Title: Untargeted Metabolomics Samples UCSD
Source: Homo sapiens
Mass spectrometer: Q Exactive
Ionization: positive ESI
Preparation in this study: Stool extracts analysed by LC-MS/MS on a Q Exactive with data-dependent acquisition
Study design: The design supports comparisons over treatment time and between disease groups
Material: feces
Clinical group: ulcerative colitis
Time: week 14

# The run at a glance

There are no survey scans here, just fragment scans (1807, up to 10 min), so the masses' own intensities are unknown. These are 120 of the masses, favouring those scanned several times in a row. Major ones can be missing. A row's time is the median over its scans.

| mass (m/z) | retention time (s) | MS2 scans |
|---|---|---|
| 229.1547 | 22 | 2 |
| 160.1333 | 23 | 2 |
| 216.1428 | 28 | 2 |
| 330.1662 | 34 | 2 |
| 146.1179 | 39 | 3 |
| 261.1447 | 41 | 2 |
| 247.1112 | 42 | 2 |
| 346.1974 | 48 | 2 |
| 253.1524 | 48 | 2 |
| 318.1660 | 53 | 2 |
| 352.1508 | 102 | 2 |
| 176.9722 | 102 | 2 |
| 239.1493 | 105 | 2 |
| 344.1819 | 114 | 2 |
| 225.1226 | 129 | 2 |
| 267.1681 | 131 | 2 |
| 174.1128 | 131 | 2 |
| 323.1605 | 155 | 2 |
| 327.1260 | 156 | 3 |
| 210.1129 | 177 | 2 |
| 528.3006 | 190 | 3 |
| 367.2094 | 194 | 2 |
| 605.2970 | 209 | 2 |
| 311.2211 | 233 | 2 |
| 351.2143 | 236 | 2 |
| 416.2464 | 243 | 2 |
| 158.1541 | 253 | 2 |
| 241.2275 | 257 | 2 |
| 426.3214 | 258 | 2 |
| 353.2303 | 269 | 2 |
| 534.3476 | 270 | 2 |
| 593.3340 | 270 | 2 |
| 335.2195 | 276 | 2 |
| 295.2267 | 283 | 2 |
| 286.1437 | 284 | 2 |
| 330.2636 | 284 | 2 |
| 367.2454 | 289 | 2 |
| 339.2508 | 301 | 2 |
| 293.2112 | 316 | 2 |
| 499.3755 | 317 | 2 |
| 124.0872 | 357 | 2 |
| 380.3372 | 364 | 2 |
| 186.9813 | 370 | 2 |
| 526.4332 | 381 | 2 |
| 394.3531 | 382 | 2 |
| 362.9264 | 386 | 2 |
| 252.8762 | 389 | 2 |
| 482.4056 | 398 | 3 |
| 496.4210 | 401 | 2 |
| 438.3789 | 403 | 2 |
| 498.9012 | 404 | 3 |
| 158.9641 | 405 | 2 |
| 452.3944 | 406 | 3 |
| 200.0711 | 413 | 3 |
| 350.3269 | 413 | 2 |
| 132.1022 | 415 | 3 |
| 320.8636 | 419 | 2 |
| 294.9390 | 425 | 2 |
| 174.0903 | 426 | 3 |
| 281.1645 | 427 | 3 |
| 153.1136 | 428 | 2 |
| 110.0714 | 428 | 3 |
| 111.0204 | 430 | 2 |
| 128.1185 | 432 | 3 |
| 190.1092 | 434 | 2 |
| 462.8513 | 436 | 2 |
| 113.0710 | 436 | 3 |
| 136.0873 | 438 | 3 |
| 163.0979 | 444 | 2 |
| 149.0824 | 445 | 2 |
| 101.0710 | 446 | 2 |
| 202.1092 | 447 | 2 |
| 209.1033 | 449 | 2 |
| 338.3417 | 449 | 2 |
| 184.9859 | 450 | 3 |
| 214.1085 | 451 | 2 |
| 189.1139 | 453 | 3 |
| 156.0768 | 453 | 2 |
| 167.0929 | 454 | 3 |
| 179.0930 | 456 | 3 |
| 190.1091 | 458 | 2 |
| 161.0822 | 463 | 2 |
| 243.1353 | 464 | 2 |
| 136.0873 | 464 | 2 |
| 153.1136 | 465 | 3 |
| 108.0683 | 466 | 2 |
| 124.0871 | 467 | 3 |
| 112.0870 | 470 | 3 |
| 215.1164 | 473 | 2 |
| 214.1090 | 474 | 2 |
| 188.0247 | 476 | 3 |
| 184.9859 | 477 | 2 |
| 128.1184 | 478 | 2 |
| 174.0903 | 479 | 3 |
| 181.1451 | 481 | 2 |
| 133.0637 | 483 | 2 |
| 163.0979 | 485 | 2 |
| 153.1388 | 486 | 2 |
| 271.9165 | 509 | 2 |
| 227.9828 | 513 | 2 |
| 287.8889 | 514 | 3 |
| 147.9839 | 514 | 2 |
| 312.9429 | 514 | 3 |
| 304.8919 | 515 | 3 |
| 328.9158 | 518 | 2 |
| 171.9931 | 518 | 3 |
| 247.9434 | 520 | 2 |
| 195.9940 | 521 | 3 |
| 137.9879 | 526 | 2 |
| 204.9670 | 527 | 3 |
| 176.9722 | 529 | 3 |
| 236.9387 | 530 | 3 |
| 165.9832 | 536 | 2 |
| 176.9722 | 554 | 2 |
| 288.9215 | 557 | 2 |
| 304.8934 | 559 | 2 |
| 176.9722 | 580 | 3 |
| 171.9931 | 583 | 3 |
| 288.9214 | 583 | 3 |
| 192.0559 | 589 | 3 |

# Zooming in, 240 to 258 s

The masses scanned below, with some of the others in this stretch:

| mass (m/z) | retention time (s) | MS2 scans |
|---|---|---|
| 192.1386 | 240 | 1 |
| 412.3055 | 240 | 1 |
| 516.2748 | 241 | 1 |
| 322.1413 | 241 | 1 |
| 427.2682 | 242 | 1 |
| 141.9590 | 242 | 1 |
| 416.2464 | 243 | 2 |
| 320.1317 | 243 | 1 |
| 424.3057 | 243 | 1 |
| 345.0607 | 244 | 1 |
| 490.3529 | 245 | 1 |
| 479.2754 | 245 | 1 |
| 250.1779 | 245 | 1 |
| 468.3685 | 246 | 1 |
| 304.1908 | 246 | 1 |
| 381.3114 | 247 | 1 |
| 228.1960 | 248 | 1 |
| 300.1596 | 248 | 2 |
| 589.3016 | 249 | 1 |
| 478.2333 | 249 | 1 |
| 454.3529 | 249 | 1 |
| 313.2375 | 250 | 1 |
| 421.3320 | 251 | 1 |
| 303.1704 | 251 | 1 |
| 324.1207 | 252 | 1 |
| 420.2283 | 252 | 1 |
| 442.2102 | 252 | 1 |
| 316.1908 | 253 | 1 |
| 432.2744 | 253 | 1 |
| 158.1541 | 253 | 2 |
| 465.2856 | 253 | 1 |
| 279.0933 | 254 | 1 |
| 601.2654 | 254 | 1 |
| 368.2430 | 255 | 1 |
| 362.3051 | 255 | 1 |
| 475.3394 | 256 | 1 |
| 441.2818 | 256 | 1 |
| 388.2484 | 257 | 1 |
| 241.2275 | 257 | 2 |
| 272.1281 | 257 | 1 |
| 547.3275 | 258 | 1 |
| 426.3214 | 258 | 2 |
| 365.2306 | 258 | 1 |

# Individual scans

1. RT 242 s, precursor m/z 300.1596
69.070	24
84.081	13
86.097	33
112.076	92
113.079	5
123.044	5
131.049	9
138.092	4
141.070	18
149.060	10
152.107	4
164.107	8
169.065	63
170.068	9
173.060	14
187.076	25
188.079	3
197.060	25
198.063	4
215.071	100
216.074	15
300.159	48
[M+H]+ of C18H21NO3; best candidate, uncertain: O=C(C=CC=CC=Cc1ccc(O)c(O)c1)N1CCCCC1.
Ranked candidates for C18H21NO3 [M+H]+: O=C(C=CC=CC=Cc1ccc(O)c(O)c1)N1CCCCC1 (0.56); other (0.44)
Peak formulas, by exact mass: 69.070 = C5H9+; 84.081 = C5H10N+; 86.097 = C5H12N+; 112.076 = C6H10NO+; 123.044 = C7H7O2+; 131.049 = C9H7O+; 138.092 = C8H12NO+; 141.070 = C11H9+; 149.060 = C9H9O2+; 152.107 = C9H14NO+; 164.107 = C10H14NO+; 169.065 = C12H9O+; 173.060 = C11H9O2+; 187.076 = C12H11O2+; 197.060 = C13H9O2+; 215.071 = C13H11O3+ (C5H11N lost); 300.159 = C18H22NO3+ (precursor)

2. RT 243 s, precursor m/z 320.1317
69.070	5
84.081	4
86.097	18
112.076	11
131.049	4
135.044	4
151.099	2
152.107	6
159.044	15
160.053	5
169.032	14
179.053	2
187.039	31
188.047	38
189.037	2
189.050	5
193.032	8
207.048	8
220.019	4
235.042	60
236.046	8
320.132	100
C17H22NO3S+; most likely C17H21NO3S as [M+H]+. No structure assigned.
Peak formulas, by exact mass: 69.070 = C5H9+; 84.081 = C5H10N+; 86.097 = C5H12N+; 112.076 = C6H10NO+; 131.049 = C9H7O+; 135.044 = C8H7O2+; 152.107 = C9H14NO+; 159.044 = C10H7O2+; 169.032 = C8H9O2S+; 187.039 = C11H7O3+; 188.047 = C11H8O3+•; 193.032 = C10H9O2S+; 207.048 = C11H11O2S+; 235.042 = C12H11O3S+ (C5H11N lost); 320.132 = C17H22NO3S+ (precursor)

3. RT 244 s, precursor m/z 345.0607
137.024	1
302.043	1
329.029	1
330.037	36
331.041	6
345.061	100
Ion formula C17H13O8+; adduct and structure open. Likely class: Flavonoids.
Peak formulas, by exact mass: 330.037 = C16H10O8+•; 345.061 = C17H13O8+ (precursor)

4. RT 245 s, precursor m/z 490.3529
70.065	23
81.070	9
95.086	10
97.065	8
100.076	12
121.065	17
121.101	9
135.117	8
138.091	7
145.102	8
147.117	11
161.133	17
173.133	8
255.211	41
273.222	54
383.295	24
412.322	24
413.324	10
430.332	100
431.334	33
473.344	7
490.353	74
C29H48NO5+; most likely C29H47NO5 as [M+H]+. No structure assigned. Likely class: Steroids and steroid derivatives.
Ranked candidates for C29H47NO5 [M+H]+: CC(=O)OC1CC(CO)CNC12OC1CC3C4CCC5CC(O)CCC5(C)C4CCC3(C)C1C2C (in silico) (0.15); CC(=O)OC1CCC2(C)C(CCC3C2CCC2(C)C3CC3OC4(NCC(CO)CC4O)C(C)C32)C1 (in silico) (0.03); other (0.82)
Peak formulas, by exact mass: 70.065 = C4H8N+; 81.070 = C6H9+; 95.086 = C7H11+; 97.065 = C6H9O+; 100.076 = C5H10NO+; 121.065 = C8H9O+; 121.101 = C9H13+; 135.117 = C10H15+; 138.091 = C8H12NO+; 145.102 = C11H13+; 147.117 = C11H15+; 161.133 = C12H17+; 173.133 = C13H17+; 255.211 = C19H27+; 273.222 = C19H29O+; 383.295 = C26H39O2+; 412.322 = C27H42NO2+ (C2H6O3 lost); 430.332 = C27H44NO3+ (C2H4O2 lost); 490.353 = C29H48NO5+ (precursor)

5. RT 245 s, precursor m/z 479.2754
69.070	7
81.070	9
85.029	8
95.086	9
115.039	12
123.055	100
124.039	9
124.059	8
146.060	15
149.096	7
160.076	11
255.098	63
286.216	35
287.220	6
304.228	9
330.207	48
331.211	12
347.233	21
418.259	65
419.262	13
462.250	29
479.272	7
Best ion formula, uncertain: C25H39N2O7+.
Peak formulas, by exact mass: 69.070 = C5H9+; 81.070 = C6H9+; 85.029 = C4H5O2+; 95.086 = C7H11+; 115.039 = C5H7O3+; 123.055 = C6H7N2O+; 124.039 = C6H6NO2+; 146.060 = C9H8NO+; 149.096 = C10H13O+; 160.076 = C10H10NO+; 255.098 = C11H15N2O5+; 286.216 = C19H28NO+; 304.228 = C19H30NO2+; 330.207 = C20H28NO3+; 347.233 = C20H31N2O3+; 418.259 = C24H36NO5+ (CH3NO2 lost); 462.250 = C25H36NO7+ (NH3 lost); 479.272 = C25H39N2O7+ (precursor)

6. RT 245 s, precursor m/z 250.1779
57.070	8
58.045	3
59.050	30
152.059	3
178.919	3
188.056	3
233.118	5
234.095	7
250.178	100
[M+Na]+ of C13H25NO2; a weak lead is 1-(heptan-2-ylamino)cyclopentane-1-carboxylic acid, CCCCCC(C)NC1(C(=O)O)CCCC1 or something close to it. Another ion of the same compound would help confirm this.
Peak formulas, by exact mass: 57.070 = C4H9+; 59.050 = C3H7O+; 250.178 = C13H25NNaO2+ (precursor)

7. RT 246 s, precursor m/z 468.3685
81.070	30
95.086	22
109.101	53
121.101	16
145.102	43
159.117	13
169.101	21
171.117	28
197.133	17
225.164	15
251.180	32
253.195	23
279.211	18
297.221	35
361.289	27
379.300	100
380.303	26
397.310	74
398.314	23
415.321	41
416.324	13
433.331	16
C27H50NO5+; most likely C27H46O5 as [M+NH4]+. No structure assigned. Likely class: Steroids and steroid derivatives.
Peak formulas, by exact mass: 81.070 = C6H9+; 95.086 = C7H11+; 109.101 = C8H13+; 121.101 = C9H13+; 145.102 = C11H13+; 159.117 = C12H15+; 169.101 = C13H13+; 171.117 = C13H15+; 197.133 = C15H17+; 225.164 = C17H21+; 251.180 = C19H23+; 253.195 = C19H25+; 379.300 = C27H39O+; 397.310 = C27H41O2+; 415.321 = C27H43O3+ (2 H2O + NH3 lost); 433.331 = C27H45O4+ (H2O + NH3 lost)

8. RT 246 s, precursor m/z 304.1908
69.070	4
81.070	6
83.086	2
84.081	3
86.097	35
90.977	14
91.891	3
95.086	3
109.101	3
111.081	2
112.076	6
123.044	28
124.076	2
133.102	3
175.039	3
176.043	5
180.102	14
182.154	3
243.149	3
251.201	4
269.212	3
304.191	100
Ion formula C18H26NO3+; adduct and structure open.
Peak formulas, by exact mass: 69.070 = C5H9+; 81.070 = C6H9+; 83.086 = C6H11+; 84.081 = C5H10N+; 86.097 = C5H12N+; 95.086 = C7H11+; 109.101 = C8H13+; 111.081 = C7H11O+; 112.076 = C6H10NO+; 123.044 = C7H7O2+; 124.076 = C7H10NO+; 133.102 = C10H13+; 175.039 = C10H7O3+; 180.102 = C10H14NO2+; 182.154 = C11H20NO+; 304.191 = C18H26NO3+ (precursor)

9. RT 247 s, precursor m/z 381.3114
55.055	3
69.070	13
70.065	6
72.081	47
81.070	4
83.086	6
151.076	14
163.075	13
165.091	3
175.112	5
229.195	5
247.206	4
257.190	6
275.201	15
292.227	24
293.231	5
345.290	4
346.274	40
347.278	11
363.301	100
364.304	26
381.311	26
Best ion formula, uncertain: C22H41N2O3+.
Peak formulas, by exact mass: 69.070 = C5H9+; 70.065 = C4H8N+; 72.081 = C4H10N+; 81.070 = C6H9+; 83.086 = C6H11+; 151.076 = C9H11O2+; 163.075 = C10H11O2+; 175.112 = C12H15O+; 247.206 = C17H27O+; 292.227 = C18H30NO2+ (C4H11NO lost); 346.274 = C22H36NO2+ (H2O + NH3 lost); 363.301 = C22H39N2O2+ (H2O lost); 381.311 = C22H41N2O3+ (precursor)

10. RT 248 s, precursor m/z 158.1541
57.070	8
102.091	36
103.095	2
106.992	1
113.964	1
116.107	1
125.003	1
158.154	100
C9H20NO+; most likely C9H19NO as [M+H]+. No structure assigned.
Peak formulas, by exact mass: 57.070 = C4H9+; 102.091 = C5H12NO+ (C4H8 lost); 158.154 = C9H20NO+ (precursor)

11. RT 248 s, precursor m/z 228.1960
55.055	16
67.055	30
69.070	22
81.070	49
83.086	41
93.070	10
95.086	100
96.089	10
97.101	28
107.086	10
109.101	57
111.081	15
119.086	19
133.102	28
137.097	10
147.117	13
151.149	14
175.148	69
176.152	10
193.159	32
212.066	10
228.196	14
Elutes with scan 6, and the two masses fit one molecule, C13H25NO2, as [M+Na]+ there and [M+H]+ here. The ion is then C13H26NO2+.
Peak formulas, by exact mass: 55.055 = C4H7+; 67.055 = C5H7+; 69.070 = C5H9+; 81.070 = C6H9+; 83.086 = C6H11+; 93.070 = C7H9+; 95.086 = C7H11+; 97.101 = C7H13+; 107.086 = C8H11+; 109.101 = C8H13+; 111.081 = C7H11O+; 119.086 = C9H11+; 133.102 = C10H13+; 147.117 = C11H15+; 151.149 = C11H19+ (C2H7NO2 lost); 175.148 = C13H19+ (2 H2O + NH3 lost); 193.159 = C13H21O+ (H2O + NH3 lost); 228.196 = C13H26NO2+ (precursor)

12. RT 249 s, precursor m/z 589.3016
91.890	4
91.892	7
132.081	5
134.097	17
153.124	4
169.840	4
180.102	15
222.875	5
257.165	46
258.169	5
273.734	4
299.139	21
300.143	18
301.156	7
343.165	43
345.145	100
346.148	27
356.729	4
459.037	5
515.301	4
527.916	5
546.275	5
C33H41N4O6+; most likely C33H40N4O6 as [M+H]+. No structure assigned. Likely class: Tetrapyrroles and derivatives.
Ranked candidates for C33H40N4O6 [M+H]+: C=CC1=C(C)C(=O)NC1Cc1[nH]c(Cc2[nH]c3c(c2C)C(=O)CC3=C2NC(C(=O)O)C(C)C2CCC(=O)O)c(CC)c1C (0.33); C=CC1=C(C)C(=O)NC1Cc1[nH]c(Cc2[nH]c3c(c2C)C(=O)CC3=C2NC(CC(=O)O)C(C)C2CC(=O)O)c(CC)c1C (0.08); CC=C1C(Cc2[nH]c(Cc3[nH]c(CC4=NC(=O)C(CC)=C4C)c(C)c3CCC(=O)O)c(CCC(=O)O)c2C)=NC(=O)C1C (0.06); other (0.53)
Peak formulas, by exact mass: 132.081 = C9H10N+; 134.097 = C9H12N+; 180.102 = C10H14NO2+; 257.165 = C16H21N2O+; 299.139 = C17H19N2O3+; 300.143 = C12H20N4O5+•; 301.156 = C17H21N2O3+; 343.165 = C19H23N2O4+; 345.145 = C18H21N2O5+; 515.301 = C31H39N4O3+ (C2H2O3 lost)

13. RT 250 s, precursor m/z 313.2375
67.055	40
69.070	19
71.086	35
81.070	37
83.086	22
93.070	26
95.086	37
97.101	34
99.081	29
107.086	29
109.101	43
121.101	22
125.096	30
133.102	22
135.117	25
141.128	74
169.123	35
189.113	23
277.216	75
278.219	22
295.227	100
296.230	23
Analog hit: FA 18:2;O3 | [M+H-H2O]+ | delta +2.0157 | +H2. That gives C18H33O4+. The scaffold is a hypothesis.
Peak formulas, by exact mass: 67.055 = C5H7+; 69.070 = C5H9+; 71.086 = C5H11+; 81.070 = C6H9+; 83.086 = C6H11+; 93.070 = C7H9+; 95.086 = C7H11+; 97.101 = C7H13+; 99.081 = C6H11O+; 107.086 = C8H11+; 109.101 = C8H13+; 121.101 = C9H13+; 125.096 = C8H13O+; 133.102 = C10H13+; 135.117 = C10H15+; 277.216 = C18H29O2+ (2 H2O lost); 295.227 = C18H31O3+ (H2O lost)

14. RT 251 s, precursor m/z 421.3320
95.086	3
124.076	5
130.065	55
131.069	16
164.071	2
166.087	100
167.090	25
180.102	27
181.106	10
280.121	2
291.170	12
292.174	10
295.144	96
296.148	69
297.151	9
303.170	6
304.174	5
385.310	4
Best ion formula, uncertain: C26H45O4+. A better scan would help confirm this. Much of the strong signal is not assigned to this ion.

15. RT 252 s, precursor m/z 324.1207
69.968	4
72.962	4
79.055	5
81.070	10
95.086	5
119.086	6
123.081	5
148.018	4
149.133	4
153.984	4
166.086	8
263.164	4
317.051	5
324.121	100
C17H19NNaO4+; most likely C17H19NO4 as [M+Na]+. No structure assigned. Another ion of the same compound would help confirm this.
Peak formulas, by exact mass: 79.055 = C6H7+; 81.070 = C6H9+; 95.086 = C7H11+; 119.086 = C9H11+; 123.081 = C8H11O+; 149.133 = C11H17+; 166.086 = C9H12NO2+; 324.121 = C17H19NNaO4+ (precursor)

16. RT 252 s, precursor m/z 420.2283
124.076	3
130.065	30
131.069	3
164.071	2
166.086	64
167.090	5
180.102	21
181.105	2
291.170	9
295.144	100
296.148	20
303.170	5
Best ion formula, uncertain: C25H30N3O3+.
Peak formulas, by exact mass: 130.065 = C9H8N+; 166.086 = C9H12NO2+; 180.102 = C10H14NO2+; 291.170 = C16H23N2O3+; 295.144 = C18H19N2O2+; 303.170 = C17H23N2O3+

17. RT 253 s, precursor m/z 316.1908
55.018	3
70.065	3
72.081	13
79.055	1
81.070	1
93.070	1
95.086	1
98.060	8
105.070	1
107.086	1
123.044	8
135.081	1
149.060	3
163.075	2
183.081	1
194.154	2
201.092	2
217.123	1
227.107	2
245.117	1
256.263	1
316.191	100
Ion formula C19H26NO3+; adduct and structure open.
Ranked candidates for C19H25NO3 [M+H]+: O=C(C=CC=CCCCCc1ccc(O)c(O)c1)N1CCCC1 (in silico) (0.18); other (0.82)
Peak formulas, by exact mass: 55.018 = C3H3O+; 70.065 = C4H8N+; 72.081 = C4H10N+; 79.055 = C6H7+; 81.070 = C6H9+; 93.070 = C7H9+; 95.086 = C7H11+; 98.060 = C5H8NO+; 105.070 = C8H9+; 107.086 = C8H11+; 123.044 = C7H7O2+; 135.081 = C9H11O+; 149.060 = C9H9O2+; 163.075 = C10H11O2+; 183.081 = C13H11O+; 194.154 = C12H20NO+; 201.092 = C13H13O2+; 217.123 = C14H17O2+ (C5H9NO lost); 227.107 = C15H15O2+ (C4H11NO lost); 245.117 = C15H17O3+ (C4H9N lost); 316.191 = C19H26NO3+ (precursor)

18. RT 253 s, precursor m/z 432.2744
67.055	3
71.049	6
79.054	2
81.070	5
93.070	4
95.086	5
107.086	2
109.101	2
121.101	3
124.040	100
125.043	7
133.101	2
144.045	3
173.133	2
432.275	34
Best ion formula, uncertain: C25H38NO5+.
Peak formulas, by exact mass: 71.049 = C4H7O+; 81.070 = C6H9+; 95.086 = C7H11+; 124.040 = C6H6NO2+; 432.275 = C25H38NO5+ (precursor)

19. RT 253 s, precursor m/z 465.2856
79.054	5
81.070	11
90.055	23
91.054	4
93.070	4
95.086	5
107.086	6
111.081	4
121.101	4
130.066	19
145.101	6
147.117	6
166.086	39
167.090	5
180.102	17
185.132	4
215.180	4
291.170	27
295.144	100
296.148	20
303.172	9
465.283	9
Low-mass fragments fit 147.117 C11H15+, 145.101 C11H13+, 130.066 C9H8N+, 107.086 C8H11+, 95.086 C7H11+, 90.055 C3H8NO2+, 81.070 C6H9+. Ranked ion formulas (unconfirmed): C27H37N4O3+ 0.14.

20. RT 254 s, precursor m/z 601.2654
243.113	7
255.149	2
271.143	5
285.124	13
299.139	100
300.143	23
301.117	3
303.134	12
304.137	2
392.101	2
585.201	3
Ion formula C33H37N4O7+; adduct and structure open. Likely class: Tetrapyrroles and derivatives.
Peak formulas, by exact mass: 243.113 = C14H15N2O2+; 271.143 = C16H19N2O2+; 285.124 = C16H17N2O3+; 299.139 = C17H19N2O3+; 303.134 = C16H19N2O4+

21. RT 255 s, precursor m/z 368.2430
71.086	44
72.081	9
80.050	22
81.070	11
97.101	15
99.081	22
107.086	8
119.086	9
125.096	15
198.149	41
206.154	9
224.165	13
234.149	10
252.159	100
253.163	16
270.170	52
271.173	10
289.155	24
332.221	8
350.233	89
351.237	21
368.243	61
Best ion formula, uncertain: C20H34NO5+.
Peak formulas, by exact mass: 71.086 = C5H11+; 72.081 = C4H10N+; 80.050 = C5H6N+; 81.070 = C6H9+; 97.101 = C7H13+; 99.081 = C6H11O+; 107.086 = C8H11+; 119.086 = C9H11+; 125.096 = C8H13O+; 198.149 = C11H20NO2+; 206.154 = C13H20NO+; 224.165 = C13H22NO2+; 234.149 = C14H20NO2+; 252.159 = C14H22NO3+; 270.170 = C14H24NO4+ (C6H10O lost); 332.221 = C20H30NO3+ (2 H2O lost); 350.233 = C20H32NO4+ (H2O lost); 368.243 = C20H34NO5+ (precursor)

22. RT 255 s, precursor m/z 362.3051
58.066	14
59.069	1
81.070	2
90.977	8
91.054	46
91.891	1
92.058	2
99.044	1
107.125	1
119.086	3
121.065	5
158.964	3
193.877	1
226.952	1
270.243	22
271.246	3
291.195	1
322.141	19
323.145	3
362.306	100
[M]+ of C23H40NO2; a weak lead is C[N+](C)(CCCCCCCCCCCCCC(=O)O)Cc1ccccc1 or something close to it. Likely class: Benzene and substituted derivatives.
Peak formulas, by exact mass: 58.066 = C3H8N+; 91.054 = C7H7+; 119.086 = C9H11+; 121.065 = C8H9O+; 270.243 = C16H32NO2+ (C7H8 lost); 362.306 = C23H40NO2+ (precursor)

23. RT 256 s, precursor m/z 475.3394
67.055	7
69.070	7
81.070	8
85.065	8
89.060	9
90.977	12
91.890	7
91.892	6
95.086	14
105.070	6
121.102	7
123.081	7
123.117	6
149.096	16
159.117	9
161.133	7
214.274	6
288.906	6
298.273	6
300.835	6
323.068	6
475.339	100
C27H48NaO5+; most likely C27H48O5 as [M+Na]+. No structure assigned. Another ion of the same compound would help confirm this.
Peak formulas, by exact mass: 67.055 = C5H7+; 69.070 = C5H9+; 81.070 = C6H9+; 85.065 = C5H9O+; 95.086 = C7H11+; 105.070 = C8H9+; 121.102 = C9H13+; 123.081 = C8H11O+; 123.117 = C9H15+; 149.096 = C10H13O+; 159.117 = C12H15+; 161.133 = C12H17+; 475.339 = C27H48NaO5+ (precursor)

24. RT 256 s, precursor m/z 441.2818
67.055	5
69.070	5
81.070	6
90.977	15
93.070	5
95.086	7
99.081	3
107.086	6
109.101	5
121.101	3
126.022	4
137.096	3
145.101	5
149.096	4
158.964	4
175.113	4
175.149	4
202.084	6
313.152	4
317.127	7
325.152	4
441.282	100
Low-mass fragments fit 149.096 C10H13O+, 145.101 C11H13+, 137.096 C9H13O+, 121.101 C9H13+, 109.101 C8H13+, 107.086 C8H11+, 99.081 C6H11O+, 95.086 C7H11+, 93.070 C7H9+, 81.070 C6H9+, 69.070 C5H9+, 67.055 C5H7+.

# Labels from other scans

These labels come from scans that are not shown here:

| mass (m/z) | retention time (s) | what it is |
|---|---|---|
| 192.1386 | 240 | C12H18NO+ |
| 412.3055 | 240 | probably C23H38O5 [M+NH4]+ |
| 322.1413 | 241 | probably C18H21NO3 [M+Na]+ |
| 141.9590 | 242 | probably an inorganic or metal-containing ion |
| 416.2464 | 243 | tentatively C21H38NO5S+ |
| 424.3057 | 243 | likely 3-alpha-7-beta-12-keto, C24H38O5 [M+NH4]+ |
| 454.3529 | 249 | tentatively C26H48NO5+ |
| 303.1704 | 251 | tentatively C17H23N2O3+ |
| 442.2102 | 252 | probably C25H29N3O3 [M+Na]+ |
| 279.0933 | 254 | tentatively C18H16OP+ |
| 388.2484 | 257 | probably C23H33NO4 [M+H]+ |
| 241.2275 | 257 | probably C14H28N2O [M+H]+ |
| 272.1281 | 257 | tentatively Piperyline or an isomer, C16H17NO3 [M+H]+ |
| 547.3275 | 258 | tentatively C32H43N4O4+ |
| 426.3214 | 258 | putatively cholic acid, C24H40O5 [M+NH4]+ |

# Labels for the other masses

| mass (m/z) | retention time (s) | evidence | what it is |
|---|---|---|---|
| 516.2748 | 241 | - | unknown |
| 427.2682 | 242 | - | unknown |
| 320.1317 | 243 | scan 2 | probably C17H21NO3S [M+H]+ |
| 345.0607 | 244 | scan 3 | C17H13O8+ |
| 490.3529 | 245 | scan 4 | probably C29H47NO5 [M+H]+ |
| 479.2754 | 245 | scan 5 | tentatively C25H39N2O7+ |
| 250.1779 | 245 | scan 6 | tentatively 1-(heptan-2-ylamino)cyclopentane-1-carboxylic acid or an isomer, C13H25NO2 [M+Na]+ |
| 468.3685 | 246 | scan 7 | probably C27H46O5 [M+NH4]+ |
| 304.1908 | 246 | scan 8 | C18H26NO3+ |
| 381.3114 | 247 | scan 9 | tentatively C22H41N2O3+ |
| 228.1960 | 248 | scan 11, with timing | probably [M+H]+ of the molecule that gives 250.1779 (C13H25NO2) |
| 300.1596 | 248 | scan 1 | tentatively O=C(C=CC=CC=Cc1ccc(O)c(O)c1)N1CCCCC1, C18H21NO3 [M+H]+ |
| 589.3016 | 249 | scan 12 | probably C33H40N4O6 [M+H]+ |
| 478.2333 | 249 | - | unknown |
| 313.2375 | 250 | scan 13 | C18H33O4+ |
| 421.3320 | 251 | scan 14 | tentatively C26H45O4+ (the spectrum may be mixed) |
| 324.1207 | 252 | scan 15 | probably C17H19NO4 [M+Na]+ |
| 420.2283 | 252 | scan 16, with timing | probably [M+H]+ of the molecule that gives 442.2102 (C25H29N3O3) |
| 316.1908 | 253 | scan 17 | C19H26NO3+ |
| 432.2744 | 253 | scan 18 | tentatively C25H38NO5+ |
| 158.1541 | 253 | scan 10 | probably C9H19NO [M+H]+ |
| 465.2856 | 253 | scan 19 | unknown |
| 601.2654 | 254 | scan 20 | C33H37N4O7+ |
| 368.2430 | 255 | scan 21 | tentatively C20H34NO5+ |
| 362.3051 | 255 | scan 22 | tentatively C[N+](C)(CCCCCCCCCCCCCC(=O)O)Cc1ccccc1 or an isomer, C23H40NO2 [M]+ |
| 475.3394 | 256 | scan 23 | probably C27H48O5 [M+Na]+ |
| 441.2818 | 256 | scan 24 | unknown |
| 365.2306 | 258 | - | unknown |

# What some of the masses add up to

- At 245 s, 2 masses probably come from one molecule, tentatively 1-(heptan-2-ylamino)cyclopentane-1-carboxylic acid or an isomer (C13H25NO2): 250.1779 [M+Na]+ and 228.1960 [M+H]+.
- At 252 s, 2 masses probably come from one molecule, C25H29N3O3: 442.2102 [M+Na]+ and 420.2283 [M+H]+.